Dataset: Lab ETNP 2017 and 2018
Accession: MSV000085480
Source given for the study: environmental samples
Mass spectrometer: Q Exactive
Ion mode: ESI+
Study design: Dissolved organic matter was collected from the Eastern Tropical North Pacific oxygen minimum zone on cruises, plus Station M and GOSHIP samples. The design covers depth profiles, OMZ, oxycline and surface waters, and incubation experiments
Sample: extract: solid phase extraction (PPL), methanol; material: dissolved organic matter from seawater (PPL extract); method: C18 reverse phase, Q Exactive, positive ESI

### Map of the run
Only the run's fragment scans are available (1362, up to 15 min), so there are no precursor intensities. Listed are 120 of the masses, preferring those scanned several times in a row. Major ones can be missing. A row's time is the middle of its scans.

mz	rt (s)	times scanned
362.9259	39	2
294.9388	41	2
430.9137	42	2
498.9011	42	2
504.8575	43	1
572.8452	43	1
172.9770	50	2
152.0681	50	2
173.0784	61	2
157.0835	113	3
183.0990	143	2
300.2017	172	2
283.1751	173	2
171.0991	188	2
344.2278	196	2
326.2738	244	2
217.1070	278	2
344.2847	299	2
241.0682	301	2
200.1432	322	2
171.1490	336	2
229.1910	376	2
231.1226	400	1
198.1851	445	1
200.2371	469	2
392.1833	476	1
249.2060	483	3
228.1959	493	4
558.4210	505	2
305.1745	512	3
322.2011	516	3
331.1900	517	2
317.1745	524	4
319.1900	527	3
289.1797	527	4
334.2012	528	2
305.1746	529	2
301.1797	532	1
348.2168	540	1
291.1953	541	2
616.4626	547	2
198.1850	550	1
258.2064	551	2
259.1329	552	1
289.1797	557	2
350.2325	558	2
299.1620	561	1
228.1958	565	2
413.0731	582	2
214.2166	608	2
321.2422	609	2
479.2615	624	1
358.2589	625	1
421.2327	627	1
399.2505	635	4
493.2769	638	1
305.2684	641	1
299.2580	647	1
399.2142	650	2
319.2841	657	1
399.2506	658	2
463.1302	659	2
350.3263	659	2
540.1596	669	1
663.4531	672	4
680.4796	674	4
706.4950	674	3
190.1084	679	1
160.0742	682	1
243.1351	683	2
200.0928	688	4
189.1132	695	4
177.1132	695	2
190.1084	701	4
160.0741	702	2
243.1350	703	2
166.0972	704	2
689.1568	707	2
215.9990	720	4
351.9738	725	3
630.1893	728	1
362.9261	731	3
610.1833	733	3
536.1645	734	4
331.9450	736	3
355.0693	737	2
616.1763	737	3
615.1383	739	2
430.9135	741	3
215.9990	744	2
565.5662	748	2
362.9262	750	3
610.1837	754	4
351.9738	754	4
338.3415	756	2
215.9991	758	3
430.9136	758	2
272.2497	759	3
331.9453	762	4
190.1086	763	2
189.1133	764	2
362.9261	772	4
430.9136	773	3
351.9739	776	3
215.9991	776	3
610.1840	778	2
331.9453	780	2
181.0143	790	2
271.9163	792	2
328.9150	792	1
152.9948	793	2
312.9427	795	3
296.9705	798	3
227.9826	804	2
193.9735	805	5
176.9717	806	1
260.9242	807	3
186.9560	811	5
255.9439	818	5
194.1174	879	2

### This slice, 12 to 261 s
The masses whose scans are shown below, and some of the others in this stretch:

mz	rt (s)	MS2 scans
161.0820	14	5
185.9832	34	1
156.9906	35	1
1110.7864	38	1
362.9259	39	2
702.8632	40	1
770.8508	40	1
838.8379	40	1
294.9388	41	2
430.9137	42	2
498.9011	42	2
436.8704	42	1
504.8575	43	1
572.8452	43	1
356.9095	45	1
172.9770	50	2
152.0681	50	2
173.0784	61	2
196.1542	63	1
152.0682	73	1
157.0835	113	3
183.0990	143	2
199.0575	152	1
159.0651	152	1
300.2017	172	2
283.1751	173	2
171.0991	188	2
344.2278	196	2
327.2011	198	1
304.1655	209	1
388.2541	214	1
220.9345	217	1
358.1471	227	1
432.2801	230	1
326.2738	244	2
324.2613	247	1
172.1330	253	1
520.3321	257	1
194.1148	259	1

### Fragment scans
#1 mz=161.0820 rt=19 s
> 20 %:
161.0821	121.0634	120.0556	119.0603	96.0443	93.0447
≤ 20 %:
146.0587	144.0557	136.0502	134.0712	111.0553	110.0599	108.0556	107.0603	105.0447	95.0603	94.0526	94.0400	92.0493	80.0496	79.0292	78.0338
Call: Ion formula C8H9N4+; adduct and structure open.
Annotated peaks:
  161.0821 precursor
  134.0712 C7H8N3+ loss of HCN
  121.0634 C6H7N3+•
  120.0556 C6H6N3+ loss of C2H3N
  119.0603 C7H7N2+ loss of CH2N2
  108.0556 C5H6N3+ loss of C3H3N
  107.0603 C6H7N2+ loss of C2H2N2
  105.0447 C6H5N2+ loss of C2H4N2
  95.0603 C5H7N2+ loss of C3H2N2
  93.0447 C5H5N2+ loss of C3H4N2
  92.0493 C6H6N+ loss of C2H3N3
  79.0292 C4H3N2+ loss of C4H6N2

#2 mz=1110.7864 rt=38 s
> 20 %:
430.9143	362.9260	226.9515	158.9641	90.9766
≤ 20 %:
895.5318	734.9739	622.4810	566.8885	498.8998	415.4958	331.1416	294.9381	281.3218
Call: Likely salt cluster ion.

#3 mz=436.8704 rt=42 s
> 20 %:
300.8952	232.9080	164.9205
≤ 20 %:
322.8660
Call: Likely inorganic or metal-containing ion.

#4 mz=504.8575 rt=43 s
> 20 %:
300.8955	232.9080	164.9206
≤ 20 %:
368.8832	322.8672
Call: Likely inorganic or metal-containing ion.

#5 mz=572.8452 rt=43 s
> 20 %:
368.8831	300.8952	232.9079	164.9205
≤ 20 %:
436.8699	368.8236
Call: Likely inorganic or metal-containing ion.

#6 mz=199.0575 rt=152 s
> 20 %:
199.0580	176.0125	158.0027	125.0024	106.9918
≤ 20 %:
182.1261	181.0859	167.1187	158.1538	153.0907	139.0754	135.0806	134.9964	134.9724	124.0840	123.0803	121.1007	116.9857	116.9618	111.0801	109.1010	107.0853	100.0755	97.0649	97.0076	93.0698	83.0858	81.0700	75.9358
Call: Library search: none. Formula: undetermined. Fragments with one fitting formula: 97.0649 C6H9O+.

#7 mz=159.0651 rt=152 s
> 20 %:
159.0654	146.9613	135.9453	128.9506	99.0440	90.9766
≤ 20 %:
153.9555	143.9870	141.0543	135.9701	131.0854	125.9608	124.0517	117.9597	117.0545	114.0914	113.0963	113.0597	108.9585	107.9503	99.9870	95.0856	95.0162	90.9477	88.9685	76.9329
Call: Best ion formula, uncertain: C7H11O4+. Much of the strong signal is not assigned to this ion.

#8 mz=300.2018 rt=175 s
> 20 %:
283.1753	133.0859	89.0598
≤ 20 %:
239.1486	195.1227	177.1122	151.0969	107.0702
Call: Best structure, with high confidence: Hexaethylene glycol, OCCOCCOCCOCCOCCOCCO (C12H26O7, [M+NH4]+). Class: Organooxygen compounds.
Structure candidates for C12H26O7 [M+NH4]+, most likely first:
  Hexaethylene glycol, OCCOCCOCCOCCOCCOCCO 0.95
  other 0.05
Annotated peaks:
  283.1753 C12H27O7+ loss of NH3
  133.0859 C6H13O3+ (piece *CCOCCOCCO)
  89.0598 C4H9O2+ (piece *CCOCCO)

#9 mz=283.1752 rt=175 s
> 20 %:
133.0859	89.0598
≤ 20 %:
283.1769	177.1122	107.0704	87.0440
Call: Appears at about the same time as scan 8, and together they fit one molecule, C12H26O7, as [M+NH4]+ there and [M+H]+ here. [M+H]+ of Hexaethylene glycol (C12H26O7); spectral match. OCCOCCOCCOCCOCCOCCO. Class: Organic oxygen compounds / Organooxygen compounds.
Annotated peaks:
  283.1769 precursor
  177.1122 C8H17O4+ (piece *CCOCCOCCOCCO)
  133.0859 C6H13O3+ (piece *CCOCCOCCO)
  89.0598 C4H9O2+ (piece *CCOCCO)
  87.0440 C4H7O2+

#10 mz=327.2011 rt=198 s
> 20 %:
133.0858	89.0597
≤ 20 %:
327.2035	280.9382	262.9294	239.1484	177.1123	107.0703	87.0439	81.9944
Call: Best structure, with high confidence: heptaethylene glycol, OCCOCCOCCOCCOCCOCCOCCO (C14H30O8, [M+H]+). Class: Organooxygen compounds.
Structure candidates for C14H30O8 [M+H]+, most likely first:
  heptaethylene glycol, OCCOCCOCCOCCOCCOCCOCCO 0.96
  other 0.04
Annotated peaks:
  327.2035 precursor
  177.1123 C8H17O4+ (piece *CCOCCOCCOCCO)
  133.0858 C6H13O3+ (piece *CCOCCOCCO)
  89.0597 C4H9O2+ (piece *CCOCCO)

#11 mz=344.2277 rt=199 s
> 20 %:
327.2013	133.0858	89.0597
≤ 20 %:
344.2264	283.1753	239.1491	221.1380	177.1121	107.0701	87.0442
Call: Elutes with scan 10, and the two masses fit one molecule, C14H30O8, as [M+H]+ there and [M+NH4]+ here. Best structure, with high confidence: heptaethylene glycol, OCCOCCOCCOCCOCCOCCOCCO (C14H30O8, [M+NH4]+). Class: Organooxygen compounds.
Structure candidates for C14H30O8 [M+NH4]+, most likely first:
  heptaethylene glycol, OCCOCCOCCOCCOCCOCCOCCO 0.96
  other 0.04
Annotated peaks:
  344.2264 precursor
  327.2013 C14H31O8+ loss of NH3
  283.1753 C12H27O7+ (piece *OCCOCCOCCOCCOCCOCCO)
  177.1121 C8H17O4+ (piece *CCOCCOCCOCCO)
  133.0858 C6H13O3+ (piece *CCOCCOCCO)
  89.0597 C4H9O2+ (piece *CCOCCO)

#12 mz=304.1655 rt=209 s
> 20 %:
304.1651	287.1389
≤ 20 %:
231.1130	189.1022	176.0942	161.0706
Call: Ion formula C16H22N3O3+; adduct and structure open.
Annotated peaks:
  304.1651 precursor
  287.1389 C16H19N2O3+ loss of NH3
  189.1022 C11H13N2O+

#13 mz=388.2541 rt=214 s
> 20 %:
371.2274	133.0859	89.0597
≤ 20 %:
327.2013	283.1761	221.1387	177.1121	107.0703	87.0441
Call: Best structure, with high confidence: Octaethylene glycol, OCCOCCOCCOCCOCCOCCOCCOCCO (C16H34O9, [M+NH4]+). Class: Organooxygen compounds.
Structure candidates for C16H34O9 [M+NH4]+, most likely first:
  Octaethylene glycol, OCCOCCOCCOCCOCCOCCOCCOCCO 0.91
  other 0.09
Annotated peaks:
  371.2274 C16H35O9+ loss of NH3
  177.1121 C8H17O4+ (piece *CCOCCOCCOCCO)
  133.0859 C6H13O3+ (piece *CCOCCOCCO)
  89.0597 C4H9O2+ (piece *CCOCCO)

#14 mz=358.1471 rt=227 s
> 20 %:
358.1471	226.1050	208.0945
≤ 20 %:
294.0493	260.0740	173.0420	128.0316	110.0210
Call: Ion C14H25NNaO8+, likely [M+Na]+ of C14H25NO8; structure open.
Structure candidates for C14H25NO8 [M+Na]+, most likely first:
  CCCCCC(=O)NC(COC1OCC(O)C(O)C1O)C(=O)O (in silico) 0.10
  other 0.90
Annotated peaks:
  358.1471 precursor
  260.0740 C8H15NNaO7+ loss of C6H10O
  226.1050 C9H17NNaO4+
  208.0945 C9H15NNaO3+
  173.0420 C5H10NaO5+
  128.0316 C3H7NNaO3+

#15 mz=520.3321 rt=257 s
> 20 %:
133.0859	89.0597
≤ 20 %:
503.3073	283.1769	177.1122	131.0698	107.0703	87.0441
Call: Level 2: undecaethylene glycol | C22H46O12 | [M+NH4]+ | OCCOCCOCCOCCOCCOCCOCCOCCOCCOCCOCCO. Belongs to Organic oxygen compounds / Organooxygen compounds.
Annotated peaks:
  503.3073 C22H47O12+ loss of NH3
  177.1122 C8H17O4+ (piece *CCOCCOCCOCCO)
  133.0859 C6H13O3+ (piece *CCOCCOCCO)
  131.0698 C6H11O3+
  89.0597 C4H9O2+ (piece *CCOCCO)
  87.0441 C4H7O2+

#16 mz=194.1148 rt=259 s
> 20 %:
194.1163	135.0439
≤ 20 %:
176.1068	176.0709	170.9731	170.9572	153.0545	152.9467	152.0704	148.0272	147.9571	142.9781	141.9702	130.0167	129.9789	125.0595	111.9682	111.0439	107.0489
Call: Ion formula C9H17NNaO2+; adduct and structure open. Another ion of the same compound would help confirm this.

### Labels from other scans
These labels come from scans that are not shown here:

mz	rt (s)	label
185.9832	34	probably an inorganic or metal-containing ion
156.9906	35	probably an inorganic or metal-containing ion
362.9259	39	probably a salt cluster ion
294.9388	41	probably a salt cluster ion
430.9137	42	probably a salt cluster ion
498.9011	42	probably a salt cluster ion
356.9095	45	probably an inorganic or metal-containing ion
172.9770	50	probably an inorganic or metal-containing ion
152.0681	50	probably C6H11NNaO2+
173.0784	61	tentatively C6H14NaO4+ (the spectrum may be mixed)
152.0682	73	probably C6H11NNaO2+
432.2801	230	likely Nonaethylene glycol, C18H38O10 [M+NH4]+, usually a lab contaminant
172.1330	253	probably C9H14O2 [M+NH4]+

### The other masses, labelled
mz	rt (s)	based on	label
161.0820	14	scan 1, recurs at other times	C8H9N4+ (perhaps background, or a peak's tail)
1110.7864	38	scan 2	probably a salt cluster ion
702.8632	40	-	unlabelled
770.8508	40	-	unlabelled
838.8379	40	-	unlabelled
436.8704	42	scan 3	probably an inorganic or metal-containing ion
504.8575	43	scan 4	probably an inorganic or metal-containing ion
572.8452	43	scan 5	probably an inorganic or metal-containing ion
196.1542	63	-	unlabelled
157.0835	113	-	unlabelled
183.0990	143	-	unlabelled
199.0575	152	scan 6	unlabelled
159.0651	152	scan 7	tentatively C7H11O4+ (the spectrum may be mixed)
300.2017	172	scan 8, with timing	probably [M+NH4]+ of the molecule that gives 283.1751 (putatively Hexaethylene glycol), usually a lab contaminant
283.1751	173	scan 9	putatively Hexaethylene glycol, C12H26O7 [M+H]+, usually a lab contaminant
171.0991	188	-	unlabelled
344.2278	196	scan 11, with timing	probably [M+NH4]+ of the molecule that gives 327.2011 (heptaethylene glycol), usually a lab contaminant
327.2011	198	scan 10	heptaethylene glycol, C14H30O8 [M+H]+, usually a lab contaminant
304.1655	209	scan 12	C16H22N3O3+
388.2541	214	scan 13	Octaethylene glycol, C16H34O9 [M+NH4]+, usually a lab contaminant
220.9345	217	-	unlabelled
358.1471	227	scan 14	probably C14H25NO8 [M+Na]+
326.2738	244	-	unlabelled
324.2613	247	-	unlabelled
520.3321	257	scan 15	putatively undecaethylene glycol, C22H46O12 [M+NH4]+, usually a lab contaminant
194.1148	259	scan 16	probably C9H17NNaO2+

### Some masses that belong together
- At 173 s, 2 masses probably come from one molecule, putatively Hexaethylene glycol (C12H26O7), usually a lab contaminant: 283.1751 [M+H]+ and 300.2017 [M+NH4]+.
- At 198 s, 2 masses probably come from one molecule, heptaethylene glycol (C14H30O8), usually a lab contaminant: 327.2011 [M+H]+ and 344.2278 [M+NH4]+.